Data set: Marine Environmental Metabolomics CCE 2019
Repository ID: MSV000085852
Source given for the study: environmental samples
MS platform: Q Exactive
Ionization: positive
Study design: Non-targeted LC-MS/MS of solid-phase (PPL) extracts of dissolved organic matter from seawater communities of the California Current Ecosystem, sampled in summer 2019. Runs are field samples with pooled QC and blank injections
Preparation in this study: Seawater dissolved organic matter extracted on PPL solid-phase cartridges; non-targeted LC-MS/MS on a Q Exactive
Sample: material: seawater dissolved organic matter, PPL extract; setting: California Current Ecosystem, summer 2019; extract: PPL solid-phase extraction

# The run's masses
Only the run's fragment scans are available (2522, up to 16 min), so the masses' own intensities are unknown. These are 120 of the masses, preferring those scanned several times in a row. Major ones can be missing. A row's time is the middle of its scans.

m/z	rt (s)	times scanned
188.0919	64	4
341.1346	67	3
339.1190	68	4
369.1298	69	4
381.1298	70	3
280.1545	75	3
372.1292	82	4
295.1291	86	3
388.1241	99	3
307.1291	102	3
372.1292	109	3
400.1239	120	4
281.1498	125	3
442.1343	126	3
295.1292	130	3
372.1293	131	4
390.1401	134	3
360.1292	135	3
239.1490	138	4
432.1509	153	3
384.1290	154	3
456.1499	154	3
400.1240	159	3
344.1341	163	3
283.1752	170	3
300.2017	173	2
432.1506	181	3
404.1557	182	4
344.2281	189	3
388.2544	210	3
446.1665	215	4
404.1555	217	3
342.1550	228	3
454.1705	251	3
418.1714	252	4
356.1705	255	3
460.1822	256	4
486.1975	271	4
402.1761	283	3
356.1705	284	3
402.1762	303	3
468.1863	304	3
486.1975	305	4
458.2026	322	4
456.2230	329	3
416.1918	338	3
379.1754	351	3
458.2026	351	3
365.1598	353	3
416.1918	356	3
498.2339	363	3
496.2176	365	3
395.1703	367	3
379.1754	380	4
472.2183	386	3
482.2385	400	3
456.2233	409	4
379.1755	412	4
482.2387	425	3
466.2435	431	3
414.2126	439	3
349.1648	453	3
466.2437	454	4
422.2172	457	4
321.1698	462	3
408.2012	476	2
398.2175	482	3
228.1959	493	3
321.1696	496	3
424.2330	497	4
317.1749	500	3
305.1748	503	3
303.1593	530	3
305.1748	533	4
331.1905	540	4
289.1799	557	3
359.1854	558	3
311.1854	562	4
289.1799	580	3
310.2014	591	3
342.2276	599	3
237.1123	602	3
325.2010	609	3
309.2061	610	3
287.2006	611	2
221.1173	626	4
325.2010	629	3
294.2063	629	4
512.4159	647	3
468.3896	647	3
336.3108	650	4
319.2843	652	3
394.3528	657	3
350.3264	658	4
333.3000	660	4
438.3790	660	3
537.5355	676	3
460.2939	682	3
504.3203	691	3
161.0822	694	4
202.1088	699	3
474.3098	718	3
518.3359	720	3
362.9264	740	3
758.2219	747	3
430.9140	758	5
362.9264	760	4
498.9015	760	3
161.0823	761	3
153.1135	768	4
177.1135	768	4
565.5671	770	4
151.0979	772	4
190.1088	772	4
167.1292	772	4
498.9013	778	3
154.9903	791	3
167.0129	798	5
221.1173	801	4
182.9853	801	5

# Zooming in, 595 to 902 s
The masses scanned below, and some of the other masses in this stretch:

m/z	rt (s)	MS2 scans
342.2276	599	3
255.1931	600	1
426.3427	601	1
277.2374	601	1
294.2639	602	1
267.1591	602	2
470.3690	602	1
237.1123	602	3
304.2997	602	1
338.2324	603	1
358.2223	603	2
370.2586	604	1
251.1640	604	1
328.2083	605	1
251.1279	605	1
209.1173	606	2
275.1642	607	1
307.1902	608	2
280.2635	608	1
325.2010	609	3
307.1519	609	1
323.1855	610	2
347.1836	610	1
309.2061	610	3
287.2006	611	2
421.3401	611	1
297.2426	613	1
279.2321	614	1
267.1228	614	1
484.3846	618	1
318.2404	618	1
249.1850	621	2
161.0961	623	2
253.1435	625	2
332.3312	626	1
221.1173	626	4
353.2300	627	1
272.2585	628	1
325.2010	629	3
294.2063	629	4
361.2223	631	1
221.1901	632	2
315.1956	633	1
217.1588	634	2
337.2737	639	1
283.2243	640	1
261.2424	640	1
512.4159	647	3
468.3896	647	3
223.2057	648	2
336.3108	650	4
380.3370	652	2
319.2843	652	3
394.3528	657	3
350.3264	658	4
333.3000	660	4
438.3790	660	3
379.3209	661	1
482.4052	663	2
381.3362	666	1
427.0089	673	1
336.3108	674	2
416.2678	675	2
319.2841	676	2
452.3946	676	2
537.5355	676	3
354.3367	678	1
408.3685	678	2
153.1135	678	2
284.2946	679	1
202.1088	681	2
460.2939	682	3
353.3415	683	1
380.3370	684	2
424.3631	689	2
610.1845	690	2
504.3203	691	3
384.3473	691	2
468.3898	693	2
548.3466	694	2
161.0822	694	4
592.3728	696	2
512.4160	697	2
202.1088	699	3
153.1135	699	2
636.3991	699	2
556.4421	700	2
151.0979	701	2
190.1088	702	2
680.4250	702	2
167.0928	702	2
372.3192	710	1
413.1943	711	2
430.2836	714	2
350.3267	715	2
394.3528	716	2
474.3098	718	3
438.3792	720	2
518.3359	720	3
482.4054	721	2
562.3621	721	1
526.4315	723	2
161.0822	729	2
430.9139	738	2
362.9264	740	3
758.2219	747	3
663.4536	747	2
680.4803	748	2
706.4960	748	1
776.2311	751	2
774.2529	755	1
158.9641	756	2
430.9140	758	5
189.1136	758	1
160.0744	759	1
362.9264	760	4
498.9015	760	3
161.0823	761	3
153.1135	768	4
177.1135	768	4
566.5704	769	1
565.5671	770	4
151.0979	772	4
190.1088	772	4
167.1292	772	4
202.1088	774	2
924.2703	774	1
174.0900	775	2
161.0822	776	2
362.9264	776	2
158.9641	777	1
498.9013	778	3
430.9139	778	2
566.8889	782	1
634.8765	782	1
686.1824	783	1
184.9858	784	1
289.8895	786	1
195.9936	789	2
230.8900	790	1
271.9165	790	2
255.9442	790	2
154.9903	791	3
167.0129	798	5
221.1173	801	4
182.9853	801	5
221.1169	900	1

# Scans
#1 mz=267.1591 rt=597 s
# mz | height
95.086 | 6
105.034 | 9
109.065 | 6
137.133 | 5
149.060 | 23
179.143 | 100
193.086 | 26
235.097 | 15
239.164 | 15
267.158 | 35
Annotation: Precursor loses CO to 239.164. Likely formula C15H22O4 ([M+H]+, ion C15H23O4+). Confidence 0.75.
Ranked candidates for C15H22O4 [M+H]+: 2-(2-butoxyethoxy)ethyl benzoate, CCCCOCCOCCOC(=O)c1ccccc1: 26%; not listed: 74%

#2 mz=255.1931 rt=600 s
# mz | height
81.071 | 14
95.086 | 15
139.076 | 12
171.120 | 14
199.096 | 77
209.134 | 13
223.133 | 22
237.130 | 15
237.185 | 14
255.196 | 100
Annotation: Ion formula probably C15H27O3+.

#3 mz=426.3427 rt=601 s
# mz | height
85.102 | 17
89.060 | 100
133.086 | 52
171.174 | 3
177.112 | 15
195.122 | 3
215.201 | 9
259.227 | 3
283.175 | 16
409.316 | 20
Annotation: Tentatively CCCCCCCCCOCCOCCOCCOCCOCCOCCO (C21H44O7, [M+NH4]+). Confidence 0.66.
Ranked candidates for C21H44O7 [M+NH4]+: CCCCCCCCCOCCOCCOCCOCCOCCOCCO: 66%; not listed: 34%

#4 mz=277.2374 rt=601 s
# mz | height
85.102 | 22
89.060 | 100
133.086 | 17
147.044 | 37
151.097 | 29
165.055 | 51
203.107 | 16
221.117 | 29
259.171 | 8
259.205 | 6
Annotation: Assigned ions: 151.097 C6H15O4+, 85.102 C6H13+. Tentatively 2-[2-(2-nonoxyethoxy)ethoxy]ethanol, CCCCCCCCCOCCOCCOCCO (C15H32O4, [M+H]+). Confidence 0.59.
Ranked candidates for C15H32O4 [M+H]+: 2-[2-(2-nonoxyethoxy)ethoxy]ethanol, CCCCCCCCCOCCOCCOCCO: 59%; not listed: 41%

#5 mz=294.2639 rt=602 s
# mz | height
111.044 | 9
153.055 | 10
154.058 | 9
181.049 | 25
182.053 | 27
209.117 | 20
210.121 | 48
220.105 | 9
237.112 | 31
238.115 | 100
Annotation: Likely formula C15H32O4 ([M+NH4]+, ion C15H36NO4+). Some main peaks are unassigned, so the spectrum may be mixed.

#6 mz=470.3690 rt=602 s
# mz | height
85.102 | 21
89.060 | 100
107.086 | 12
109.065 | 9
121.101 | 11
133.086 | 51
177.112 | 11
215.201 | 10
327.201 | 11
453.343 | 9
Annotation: Tentatively CCCCCCCCCOCCOCCOCCOCCOCCOCCOCCO or a related isomer (C23H48O8, [M+NH4]+). Confidence 0.51.
Ranked candidates for C23H48O8 [M+NH4]+: CCCCCCCCCOCCOCCOCCOCCOCCOCCOCCO: 27%; not listed: 73%

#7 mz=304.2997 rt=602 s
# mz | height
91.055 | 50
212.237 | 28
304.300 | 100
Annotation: Fragment formulas: 212.237 C14H30N+, 91.055 C7H7+. Benzododecinium, CCCCCCCCCCCC[N+](C)(C)Cc1ccccc1 or a close isomer (C21H38N, [M]+). Confidence 0.97.

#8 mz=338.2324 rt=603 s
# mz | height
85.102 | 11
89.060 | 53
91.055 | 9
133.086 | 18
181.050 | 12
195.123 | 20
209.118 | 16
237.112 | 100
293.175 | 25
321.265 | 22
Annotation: Precursor loses C2H7N to 293.175. Likely formula C19H28O4 ([M+NH4]+, ion C19H32NO4+). Confidence 0.87.

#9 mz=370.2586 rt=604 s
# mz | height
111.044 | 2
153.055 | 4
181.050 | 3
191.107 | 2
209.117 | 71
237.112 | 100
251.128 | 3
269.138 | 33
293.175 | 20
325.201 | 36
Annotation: Precursor loses C2H7N to 325.201. Ion formula probably C20H36NO5+.

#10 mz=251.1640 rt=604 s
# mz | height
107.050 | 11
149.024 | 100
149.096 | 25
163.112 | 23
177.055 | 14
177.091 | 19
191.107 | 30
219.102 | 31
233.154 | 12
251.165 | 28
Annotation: Precursor loses H2O to 233.154. Fragment formulas: 233.154 C15H21O2+, 191.107 C12H15O2+, 177.091 C11H13O2+, 163.112 C11H15O+, 149.096 C10H13O+, 107.050 C7H7O+. Likely formula C15H22O3 ([M+H]+, ion C15H23O3+).

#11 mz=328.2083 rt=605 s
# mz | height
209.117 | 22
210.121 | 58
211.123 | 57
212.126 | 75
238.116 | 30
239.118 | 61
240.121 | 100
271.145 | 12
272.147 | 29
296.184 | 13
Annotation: Precursor loses CH4O to 296.184, C4H8 to 272.147.

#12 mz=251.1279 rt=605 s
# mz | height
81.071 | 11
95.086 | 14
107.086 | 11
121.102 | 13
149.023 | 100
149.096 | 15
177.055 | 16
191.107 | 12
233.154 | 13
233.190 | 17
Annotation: Precursor loses C2H4O2 to 191.107. Likely formula C14H18O4 ([M+H]+, ion C14H19O4+). This scan alone may not settle the call. Confidence 0.93.
Ranked candidates for C14H18O4 [M+H]+: Dipropyl phthalate, CCCOC(=O)c1ccccc1C(=O)OCCC: 11%; Diisopropyl phthalate, CC(C)OC(=O)c1ccccc1C(=O)OC(C)C: 3%; not listed: 86%

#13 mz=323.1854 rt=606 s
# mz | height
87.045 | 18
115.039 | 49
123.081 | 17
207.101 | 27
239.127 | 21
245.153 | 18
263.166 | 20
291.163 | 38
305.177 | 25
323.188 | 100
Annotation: Precursor loses H2O to 305.177, C2H4O2 to 263.166. Ion formula probably C18H27O5+. Confidence 0.89.
Ranked candidates for C18H26O5 [M+H]+: C=C1CCC2C(C)(COC(C)=O)C(=O)CCC2(C)C1C(=O)OC: 18%; not listed: 82%

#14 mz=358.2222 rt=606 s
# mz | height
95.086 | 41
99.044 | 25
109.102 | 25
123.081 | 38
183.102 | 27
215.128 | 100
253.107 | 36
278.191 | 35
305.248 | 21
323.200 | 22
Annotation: Likely formula C18H28O6 ([M+NH4]+, ion C18H32NO6+). This scan alone may not settle the call. Confidence 0.82.

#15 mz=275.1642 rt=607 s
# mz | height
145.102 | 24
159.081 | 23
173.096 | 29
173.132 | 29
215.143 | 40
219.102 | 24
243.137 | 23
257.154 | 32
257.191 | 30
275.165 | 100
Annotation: Precursor loses H2O to 257.154, C4H8 to 219.102, C2H4O2 to 215.143. Composition C17H23O3+; not identified further. Confidence 1.00.

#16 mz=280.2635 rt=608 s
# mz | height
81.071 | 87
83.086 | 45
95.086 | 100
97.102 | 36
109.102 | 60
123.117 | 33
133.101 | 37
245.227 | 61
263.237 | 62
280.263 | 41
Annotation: Precursor loses NH3 to 263.237, H2O + NH3 to 245.227. Assigned product ions: 95.086 C7H11+, 81.071 C6H9+. Likely the lipid FA 18:2 amide (C18H33NO, [M+H]+). Confidence 0.79.

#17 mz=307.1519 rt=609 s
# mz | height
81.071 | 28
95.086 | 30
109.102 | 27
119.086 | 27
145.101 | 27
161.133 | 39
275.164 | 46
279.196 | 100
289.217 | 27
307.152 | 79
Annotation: Fragment formulas: 161.133 C12H17+, 95.086 C7H11+, 81.071 C6H9+. Likely formula C15H24O5 ([M+Na]+, ion C15H24NaO5+). Confidence 0.94.

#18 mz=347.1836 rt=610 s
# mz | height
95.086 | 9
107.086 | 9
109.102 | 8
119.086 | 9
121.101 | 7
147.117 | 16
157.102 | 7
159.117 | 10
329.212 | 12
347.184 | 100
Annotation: Likely formula C18H28O5 ([M+Na]+, ion C18H28NaO5+). This scan alone may not settle the call. Confidence 0.75.

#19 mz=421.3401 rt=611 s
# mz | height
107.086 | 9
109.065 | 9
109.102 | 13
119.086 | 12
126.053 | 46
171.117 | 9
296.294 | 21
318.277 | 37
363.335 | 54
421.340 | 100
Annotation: Tentatively pendecamaine, CCCCCCCCCCCCCCCC(=O)NCCC[N+](C)(C)CC(=O)[O-] or a related isomer (C23H46N2O3, [M+Na]+). Another ion of the same compound would help confirm this. Confidence 0.60.

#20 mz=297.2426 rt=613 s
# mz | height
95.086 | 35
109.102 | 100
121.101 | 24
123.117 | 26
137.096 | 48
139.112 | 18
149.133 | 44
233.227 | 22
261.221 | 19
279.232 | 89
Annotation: Precursor loses H2O to 279.232, 2 H2O to 261.221, CH2O2 + H2O to 233.227. Likely formula C18H32O3 ([M+H]+, ion C18H33O3+). Confidence 0.76.

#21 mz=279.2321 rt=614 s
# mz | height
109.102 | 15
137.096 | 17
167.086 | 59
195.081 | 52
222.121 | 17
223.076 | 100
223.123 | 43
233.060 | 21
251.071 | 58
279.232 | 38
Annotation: Composition C18H31O2+; not identified further. This scan alone may not settle the call. Some main peaks are unassigned, so the spectrum may be mixed.

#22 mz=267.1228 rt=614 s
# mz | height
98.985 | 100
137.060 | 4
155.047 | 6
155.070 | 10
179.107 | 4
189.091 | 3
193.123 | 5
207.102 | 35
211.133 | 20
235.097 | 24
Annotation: Precursor loses CH4O to 235.097, C2H4O2 to 207.102. Ion formula probably C14H19O5+. Some main peaks are unassigned, so the spectrum may be mixed.

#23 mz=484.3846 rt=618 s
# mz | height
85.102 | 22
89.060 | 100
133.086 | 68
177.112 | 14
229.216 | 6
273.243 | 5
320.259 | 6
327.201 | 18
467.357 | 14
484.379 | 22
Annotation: Likely formula C24H50O8 ([M+NH4]+, ion C24H54NO8+). Confidence 0.98.
Ranked candidates for C24H50O8 [M+NH4]+: CCCCCCCCCCOCCOCCOCCOCCOCCOCCOCCO: 50%; not listed: 50%

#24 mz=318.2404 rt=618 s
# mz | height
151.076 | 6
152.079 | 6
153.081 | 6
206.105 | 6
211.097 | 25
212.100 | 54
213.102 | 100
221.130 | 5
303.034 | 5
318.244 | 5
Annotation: Composition C18H33NNaO2+; not identified further. Another ion of the same compound would help confirm this. Some main peaks are unassigned, so the spectrum may be mixed.

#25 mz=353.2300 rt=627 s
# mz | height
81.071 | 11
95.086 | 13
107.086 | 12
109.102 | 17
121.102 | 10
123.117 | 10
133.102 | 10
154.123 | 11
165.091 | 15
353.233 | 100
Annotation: Composition C18H34NaO5+; not identified further. Another ion of the same compound would help confirm this. Confidence 0.91.

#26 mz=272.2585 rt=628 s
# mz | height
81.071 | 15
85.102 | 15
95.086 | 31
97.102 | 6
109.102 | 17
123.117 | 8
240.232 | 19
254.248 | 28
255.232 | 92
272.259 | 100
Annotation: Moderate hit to Myristoyl Ethanolamide, CCCCCCCCCCCCCC(=O)NCCO; C16H33NO2 as [M+H]+. The formula is firmer than the structure. Branching and double-bond position are not determined by this spectrum.

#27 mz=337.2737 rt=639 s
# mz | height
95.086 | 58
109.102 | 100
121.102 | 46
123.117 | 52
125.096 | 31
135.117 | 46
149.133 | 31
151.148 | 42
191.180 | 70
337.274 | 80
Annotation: Composition C21H37O3+; not identified further. Confidence 0.99.

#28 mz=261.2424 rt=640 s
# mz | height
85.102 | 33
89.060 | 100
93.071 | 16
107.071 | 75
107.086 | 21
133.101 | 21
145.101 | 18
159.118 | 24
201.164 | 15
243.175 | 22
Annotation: Assigned ions: 107.086 C8H11+, 107.071 C4H11O3+, 85.102 C6H13+. Likely formula C15H32O3 ([M+H]+, ion C15H33O3+). Confidence 0.95.
Ranked candidates for C15H32O3 [M+H]+: 2-(2-undecoxyethoxy)ethanol, CCCCCCCCCCCOCCOCCO: 24%; not listed: 76%

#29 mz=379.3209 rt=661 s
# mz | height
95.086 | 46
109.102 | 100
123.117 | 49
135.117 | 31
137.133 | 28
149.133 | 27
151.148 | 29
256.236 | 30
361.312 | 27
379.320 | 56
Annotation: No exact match. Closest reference: FA 20:2 ([M+H-H2O]+ 291.2682), shifted by +88.0524 (+C4H8O2). That gives C24H43O3+. The formula is firmer than the structure.

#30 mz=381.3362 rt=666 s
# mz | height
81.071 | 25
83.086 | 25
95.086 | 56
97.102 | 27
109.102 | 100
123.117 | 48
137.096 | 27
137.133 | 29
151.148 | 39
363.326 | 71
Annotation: Assigned ions: 151.148 C11H19+, 123.117 C9H15+, 109.102 C8H13+, 95.086 C7H11+. Composition C24H45O3+; not identified further. Confidence 0.94.

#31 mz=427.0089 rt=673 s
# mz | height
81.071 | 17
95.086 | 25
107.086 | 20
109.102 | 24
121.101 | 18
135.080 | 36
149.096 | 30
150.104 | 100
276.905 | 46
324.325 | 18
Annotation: Low-mass fragments fit 121.101 C9H13+, 109.102 C8H13+, 107.086 C8H11+, 95.086 C7H11+, 81.071 C6H9+.

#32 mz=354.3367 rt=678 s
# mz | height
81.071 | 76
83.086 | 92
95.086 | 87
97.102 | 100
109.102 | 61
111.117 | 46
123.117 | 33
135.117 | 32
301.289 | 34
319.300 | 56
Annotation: Composition C22H44NO2+; not identified further. Confidence 0.96.

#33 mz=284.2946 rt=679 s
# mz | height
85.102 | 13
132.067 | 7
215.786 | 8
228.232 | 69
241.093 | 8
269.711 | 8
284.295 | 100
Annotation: Fragment formulas: 228.232 C14H30NO+, 85.102 C6H13+. Composition C18H38NO+; not identified further. Confidence 0.98.

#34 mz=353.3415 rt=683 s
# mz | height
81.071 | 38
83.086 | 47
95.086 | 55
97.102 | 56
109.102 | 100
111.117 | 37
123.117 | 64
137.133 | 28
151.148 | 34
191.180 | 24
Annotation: Likely formula C23H44O2 ([M+H]+, ion C23H45O2+). Confidence 0.89.

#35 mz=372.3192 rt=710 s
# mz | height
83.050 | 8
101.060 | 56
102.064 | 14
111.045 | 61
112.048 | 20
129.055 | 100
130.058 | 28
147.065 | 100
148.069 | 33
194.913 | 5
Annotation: Tentatively Di(2-ethylhexyl) adipate, CCCCC(CC)COC(=O)CCCCC(=O)OCC(CC)CCCC (C22H42O4, [M+H]+). What was isolated is the M+1 isotope of that ion. Confidence 0.66.

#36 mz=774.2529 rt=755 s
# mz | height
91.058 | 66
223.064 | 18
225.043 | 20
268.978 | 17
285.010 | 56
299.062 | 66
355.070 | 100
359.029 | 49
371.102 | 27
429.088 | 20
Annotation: Reads as siloxane background ion. Confidence 0.95.

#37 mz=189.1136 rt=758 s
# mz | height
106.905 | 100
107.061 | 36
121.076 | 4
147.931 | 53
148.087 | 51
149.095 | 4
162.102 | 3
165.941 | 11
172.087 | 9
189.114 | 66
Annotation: Ion formula probably C10H13N4+. Possibly formed in the source. Some main peaks are unassigned, so the spectrum may be mixed.

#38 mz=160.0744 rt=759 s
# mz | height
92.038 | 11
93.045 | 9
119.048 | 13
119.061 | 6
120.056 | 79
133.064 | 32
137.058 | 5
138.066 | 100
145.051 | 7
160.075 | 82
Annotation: Precursor loses HCN to 133.064. Low-mass fragments fit 145.051 C7H5N4+, 120.056 C6H6N3+, 119.061 C7H7N2+, 93.045 C5H5N2+.

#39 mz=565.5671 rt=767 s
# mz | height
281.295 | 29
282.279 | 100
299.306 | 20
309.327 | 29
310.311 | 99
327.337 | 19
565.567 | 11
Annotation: Composition C36H73N2O2+; not identified further.

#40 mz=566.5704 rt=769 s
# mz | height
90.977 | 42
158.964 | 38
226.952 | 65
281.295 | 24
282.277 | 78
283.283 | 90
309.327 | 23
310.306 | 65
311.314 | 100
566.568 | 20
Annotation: Composition C36H73N2O2+; not identified further. What was isolated is the M+1 isotope of that ion.

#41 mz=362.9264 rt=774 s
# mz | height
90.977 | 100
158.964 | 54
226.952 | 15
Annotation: Reads as salt cluster ion. Confidence 0.94.

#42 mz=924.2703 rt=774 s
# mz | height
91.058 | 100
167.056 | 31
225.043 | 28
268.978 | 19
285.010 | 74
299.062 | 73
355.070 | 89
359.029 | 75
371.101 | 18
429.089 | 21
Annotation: Reads as siloxane background ion. Confidence 0.95.

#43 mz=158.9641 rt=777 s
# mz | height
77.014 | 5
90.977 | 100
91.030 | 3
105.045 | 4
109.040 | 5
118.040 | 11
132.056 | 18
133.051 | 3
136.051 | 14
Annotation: Reads as salt cluster ion. This scan alone may not settle the call. Confidence 0.78.

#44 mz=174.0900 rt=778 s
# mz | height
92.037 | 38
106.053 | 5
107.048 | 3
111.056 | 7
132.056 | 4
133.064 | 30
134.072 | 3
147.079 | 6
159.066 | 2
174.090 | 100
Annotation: Precursor loses HCN to 147.079. Low-mass fragments fit 134.072 C7H8N3+.

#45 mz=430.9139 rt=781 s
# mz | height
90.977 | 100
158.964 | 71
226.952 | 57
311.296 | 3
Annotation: Reads as salt cluster ion. Confidence 0.84.

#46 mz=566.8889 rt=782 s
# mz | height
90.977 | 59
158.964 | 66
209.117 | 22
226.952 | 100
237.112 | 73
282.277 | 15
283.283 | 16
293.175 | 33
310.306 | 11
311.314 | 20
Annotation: Reads as salt cluster ion. This scan alone may not settle the call. Confidence 0.80.

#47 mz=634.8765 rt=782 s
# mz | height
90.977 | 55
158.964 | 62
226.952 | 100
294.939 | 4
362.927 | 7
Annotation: Reads as salt cluster ion. Confidence 0.80.

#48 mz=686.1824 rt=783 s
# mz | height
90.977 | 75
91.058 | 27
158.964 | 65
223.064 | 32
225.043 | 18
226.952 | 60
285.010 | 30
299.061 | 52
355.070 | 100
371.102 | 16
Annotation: Reads as siloxane background ion. Confidence 0.95.

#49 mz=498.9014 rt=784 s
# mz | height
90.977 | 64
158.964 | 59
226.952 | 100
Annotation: Reads as salt cluster ion. Confidence 0.96.

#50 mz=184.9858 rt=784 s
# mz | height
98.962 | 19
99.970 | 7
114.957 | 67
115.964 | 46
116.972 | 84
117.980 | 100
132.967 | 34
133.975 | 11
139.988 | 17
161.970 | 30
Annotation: Reads as inorganic or metal-containing ion. Confidence 0.80.

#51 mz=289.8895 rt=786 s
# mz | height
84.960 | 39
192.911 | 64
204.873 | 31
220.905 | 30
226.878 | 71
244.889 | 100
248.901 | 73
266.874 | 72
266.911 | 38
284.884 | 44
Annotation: Reads as inorganic or metal-containing ion. Confidence 0.80.

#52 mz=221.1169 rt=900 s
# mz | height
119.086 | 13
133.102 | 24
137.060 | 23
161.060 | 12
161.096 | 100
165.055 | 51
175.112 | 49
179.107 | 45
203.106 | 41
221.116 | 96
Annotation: Precursor loses C2H2O to 179.107, CH2O2 to 175.112, C4H8 to 165.055, C2H4O2 to 161.096. Low-mass fragments fit 133.102 C10H13+, 119.086 C9H11+.

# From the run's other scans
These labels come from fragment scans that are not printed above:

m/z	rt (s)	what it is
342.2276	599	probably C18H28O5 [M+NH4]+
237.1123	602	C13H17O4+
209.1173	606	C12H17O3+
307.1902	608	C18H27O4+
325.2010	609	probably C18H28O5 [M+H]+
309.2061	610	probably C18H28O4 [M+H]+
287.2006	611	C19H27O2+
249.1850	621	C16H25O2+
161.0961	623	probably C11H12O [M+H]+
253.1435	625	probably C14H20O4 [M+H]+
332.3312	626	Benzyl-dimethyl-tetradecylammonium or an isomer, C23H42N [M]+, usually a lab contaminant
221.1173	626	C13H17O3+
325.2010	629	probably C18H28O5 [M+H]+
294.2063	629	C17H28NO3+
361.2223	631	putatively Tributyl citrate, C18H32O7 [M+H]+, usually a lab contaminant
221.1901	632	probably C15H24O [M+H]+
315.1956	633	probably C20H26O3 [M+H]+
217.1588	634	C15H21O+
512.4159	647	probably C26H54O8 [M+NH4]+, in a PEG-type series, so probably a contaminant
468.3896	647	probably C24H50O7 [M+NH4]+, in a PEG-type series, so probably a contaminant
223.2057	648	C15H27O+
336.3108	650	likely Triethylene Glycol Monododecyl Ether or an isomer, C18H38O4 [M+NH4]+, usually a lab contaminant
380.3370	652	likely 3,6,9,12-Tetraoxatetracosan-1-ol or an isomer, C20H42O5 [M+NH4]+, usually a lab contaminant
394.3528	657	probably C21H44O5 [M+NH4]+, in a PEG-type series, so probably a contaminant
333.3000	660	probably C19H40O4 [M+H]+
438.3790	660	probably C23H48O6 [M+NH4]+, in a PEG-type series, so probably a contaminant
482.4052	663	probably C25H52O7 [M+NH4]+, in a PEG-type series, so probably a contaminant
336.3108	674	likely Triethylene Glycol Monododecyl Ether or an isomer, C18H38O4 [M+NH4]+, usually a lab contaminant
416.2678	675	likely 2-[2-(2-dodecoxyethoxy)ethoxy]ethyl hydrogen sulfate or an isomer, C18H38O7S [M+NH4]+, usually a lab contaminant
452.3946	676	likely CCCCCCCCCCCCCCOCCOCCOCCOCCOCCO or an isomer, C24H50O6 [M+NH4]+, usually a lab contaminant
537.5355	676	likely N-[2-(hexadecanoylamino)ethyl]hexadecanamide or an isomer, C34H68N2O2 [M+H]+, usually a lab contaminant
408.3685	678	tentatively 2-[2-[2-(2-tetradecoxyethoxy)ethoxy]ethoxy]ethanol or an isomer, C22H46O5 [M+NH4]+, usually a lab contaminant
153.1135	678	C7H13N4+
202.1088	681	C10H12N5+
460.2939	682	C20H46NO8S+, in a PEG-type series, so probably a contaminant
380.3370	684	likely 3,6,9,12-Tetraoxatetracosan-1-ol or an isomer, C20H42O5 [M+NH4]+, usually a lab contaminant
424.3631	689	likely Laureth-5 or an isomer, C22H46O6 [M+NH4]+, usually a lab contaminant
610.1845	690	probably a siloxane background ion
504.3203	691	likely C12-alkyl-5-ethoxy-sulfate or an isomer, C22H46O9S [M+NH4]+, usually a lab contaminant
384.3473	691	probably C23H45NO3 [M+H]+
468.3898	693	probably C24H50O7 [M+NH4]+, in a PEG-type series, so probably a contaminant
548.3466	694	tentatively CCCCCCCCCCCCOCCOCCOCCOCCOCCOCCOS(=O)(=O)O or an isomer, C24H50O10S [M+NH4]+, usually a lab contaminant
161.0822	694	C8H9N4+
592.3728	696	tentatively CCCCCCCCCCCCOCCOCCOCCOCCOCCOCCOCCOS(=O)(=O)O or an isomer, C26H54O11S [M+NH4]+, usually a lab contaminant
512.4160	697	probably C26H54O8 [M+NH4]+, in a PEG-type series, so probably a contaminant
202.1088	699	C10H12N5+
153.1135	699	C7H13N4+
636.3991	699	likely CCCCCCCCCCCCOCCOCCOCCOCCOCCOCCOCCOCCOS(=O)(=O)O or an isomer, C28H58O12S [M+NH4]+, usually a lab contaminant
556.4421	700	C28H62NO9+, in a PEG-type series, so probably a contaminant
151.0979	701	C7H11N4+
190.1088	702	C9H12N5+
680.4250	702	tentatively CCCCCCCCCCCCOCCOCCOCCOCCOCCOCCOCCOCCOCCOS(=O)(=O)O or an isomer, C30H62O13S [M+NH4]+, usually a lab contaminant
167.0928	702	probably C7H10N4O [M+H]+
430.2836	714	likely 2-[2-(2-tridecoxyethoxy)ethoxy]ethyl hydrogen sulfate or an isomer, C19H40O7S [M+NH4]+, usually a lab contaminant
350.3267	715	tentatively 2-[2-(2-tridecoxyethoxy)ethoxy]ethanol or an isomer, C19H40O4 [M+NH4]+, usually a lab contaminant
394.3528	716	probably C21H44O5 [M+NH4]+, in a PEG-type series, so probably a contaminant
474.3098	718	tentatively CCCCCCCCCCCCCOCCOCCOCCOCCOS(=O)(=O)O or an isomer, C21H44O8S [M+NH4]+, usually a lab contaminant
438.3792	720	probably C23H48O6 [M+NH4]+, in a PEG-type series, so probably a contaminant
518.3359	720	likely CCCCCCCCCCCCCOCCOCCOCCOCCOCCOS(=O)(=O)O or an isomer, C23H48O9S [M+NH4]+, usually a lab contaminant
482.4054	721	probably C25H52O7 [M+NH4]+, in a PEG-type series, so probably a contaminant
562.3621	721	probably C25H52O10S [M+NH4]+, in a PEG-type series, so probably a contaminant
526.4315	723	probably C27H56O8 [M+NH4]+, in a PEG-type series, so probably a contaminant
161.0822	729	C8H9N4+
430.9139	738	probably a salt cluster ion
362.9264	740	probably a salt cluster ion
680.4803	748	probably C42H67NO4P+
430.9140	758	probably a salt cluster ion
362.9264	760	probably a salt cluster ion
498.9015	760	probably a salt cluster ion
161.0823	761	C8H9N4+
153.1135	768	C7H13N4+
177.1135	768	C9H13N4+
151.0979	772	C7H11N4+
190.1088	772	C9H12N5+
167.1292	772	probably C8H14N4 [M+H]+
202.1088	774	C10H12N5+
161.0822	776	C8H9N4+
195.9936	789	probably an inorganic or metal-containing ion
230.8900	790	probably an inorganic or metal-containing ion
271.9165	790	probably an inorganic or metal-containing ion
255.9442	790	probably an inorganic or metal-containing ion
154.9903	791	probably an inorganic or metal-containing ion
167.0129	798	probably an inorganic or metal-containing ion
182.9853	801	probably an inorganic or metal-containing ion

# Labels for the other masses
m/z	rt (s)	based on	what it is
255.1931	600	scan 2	tentatively C15H27O3+
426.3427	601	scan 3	tentatively CCCCCCCCCOCCOCCOCCOCCOCCOCCO, C21H44O7 [M+NH4]+, usually a lab contaminant
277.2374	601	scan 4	tentatively 2-[2-(2-nonoxyethoxy)ethoxy]ethanol, C15H32O4 [M+H]+, usually a lab contaminant
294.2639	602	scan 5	probably C15H32O4 [M+NH4]+ (the spectrum may be mixed)
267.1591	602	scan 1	probably C15H22O4 [M+H]+
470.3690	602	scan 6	tentatively CCCCCCCCCOCCOCCOCCOCCOCCOCCOCCO or an isomer, C23H48O8 [M+NH4]+, usually a lab contaminant
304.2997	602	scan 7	Benzododecinium or an isomer, C21H38N [M]+, usually a lab contaminant
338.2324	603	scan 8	probably C19H28O4 [M+NH4]+
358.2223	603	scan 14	probably C18H28O6 [M+NH4]+
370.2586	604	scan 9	tentatively C20H36NO5+
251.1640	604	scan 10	probably C15H22O3 [M+H]+
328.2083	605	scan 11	not assigned
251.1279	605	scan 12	probably C14H18O4 [M+H]+
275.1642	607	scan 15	C17H23O3+
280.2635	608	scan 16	likely FA 18:2 amide, C18H33NO [M+H]+
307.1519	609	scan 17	probably C15H24O5 [M+Na]+
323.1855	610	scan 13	tentatively C18H27O5+
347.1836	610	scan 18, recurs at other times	probably C18H28O5 [M+Na]+ (perhaps background, or a peak's tail)
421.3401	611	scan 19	tentatively pendecamaine or an isomer, C23H46N2O3 [M+Na]+, usually a lab contaminant
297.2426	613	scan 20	probably C18H32O3 [M+H]+
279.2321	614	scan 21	probably C18H31O2+ (the spectrum may be mixed)
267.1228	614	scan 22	tentatively C14H19O5+ (the spectrum may be mixed)
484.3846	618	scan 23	probably C24H50O8 [M+NH4]+
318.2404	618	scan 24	probably C18H33NNaO2+ (the spectrum may be mixed)
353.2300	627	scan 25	probably C18H34NaO5+
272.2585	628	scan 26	tentatively Myristoyl Ethanolamide or an isomer, C16H33NO2 [M+H]+
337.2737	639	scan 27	C21H37O3+
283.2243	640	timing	probably [M+Na]+ of the molecule that gives 261.2424 (C15H32O3)
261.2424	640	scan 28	probably C15H32O3 [M+H]+
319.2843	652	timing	probably [M+H]+ of the molecule that gives 336.3108 (likely Triethylene Glycol Monododecyl Ether or an isomer), usually a lab contaminant
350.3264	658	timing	probably [M+NH4]+ of the molecule that gives 333.3000 (C19H40O4)
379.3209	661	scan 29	C24H43O3+
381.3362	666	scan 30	C24H45O3+
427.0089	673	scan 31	not assigned
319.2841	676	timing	probably [M+H]+ of the molecule that gives 336.3108 (likely Triethylene Glycol Monododecyl Ether or an isomer), usually a lab contaminant
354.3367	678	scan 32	C22H44NO2+
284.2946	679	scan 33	C18H38NO+
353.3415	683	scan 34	probably C23H44O2 [M+H]+
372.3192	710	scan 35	perhaps an isotope peak of C22H43O4+
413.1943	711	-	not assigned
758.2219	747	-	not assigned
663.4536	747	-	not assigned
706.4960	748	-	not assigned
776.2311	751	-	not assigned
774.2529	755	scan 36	probably a siloxane background ion
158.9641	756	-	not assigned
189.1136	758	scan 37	tentatively C10H13N4+ (the spectrum may be mixed)
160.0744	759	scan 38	not assigned
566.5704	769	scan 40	perhaps an isotope peak of C36H73N2O2+
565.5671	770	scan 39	probably C36H73N2O2+
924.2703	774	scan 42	probably a siloxane background ion
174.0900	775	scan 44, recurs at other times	not assigned (perhaps background, or a peak's tail)
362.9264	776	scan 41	probably a salt cluster ion
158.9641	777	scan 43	probably a salt cluster ion
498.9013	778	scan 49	probably a salt cluster ion
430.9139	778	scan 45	probably a salt cluster ion
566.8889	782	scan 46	probably a salt cluster ion
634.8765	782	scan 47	probably a salt cluster ion
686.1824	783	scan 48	probably a siloxane background ion
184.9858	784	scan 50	probably an inorganic or metal-containing ion
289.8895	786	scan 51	probably an inorganic or metal-containing ion
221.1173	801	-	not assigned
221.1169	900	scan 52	not assigned

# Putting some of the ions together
- At 640 s, 2 masses probably come from one molecule, C15H32O3: 261.2424 [M+H]+ and 283.2243 [M+Na]+.
- At 650 s, 2 masses probably come from one molecule, likely Triethylene Glycol Monododecyl Ether or an isomer (C18H38O4), usually a lab contaminant: 336.3108 [M+NH4]+ and 319.2843 [M+H]+.
- At 660 s, 2 masses probably come from one molecule, C19H40O4: 333.3000 [M+H]+ and 350.3264 [M+NH4]+.
- At 674 s, 2 masses probably come from one molecule, likely Triethylene Glycol Monododecyl Ether or an isomer (C18H38O4), usually a lab contaminant: 336.3108 [M+NH4]+ and 319.2841 [M+H]+.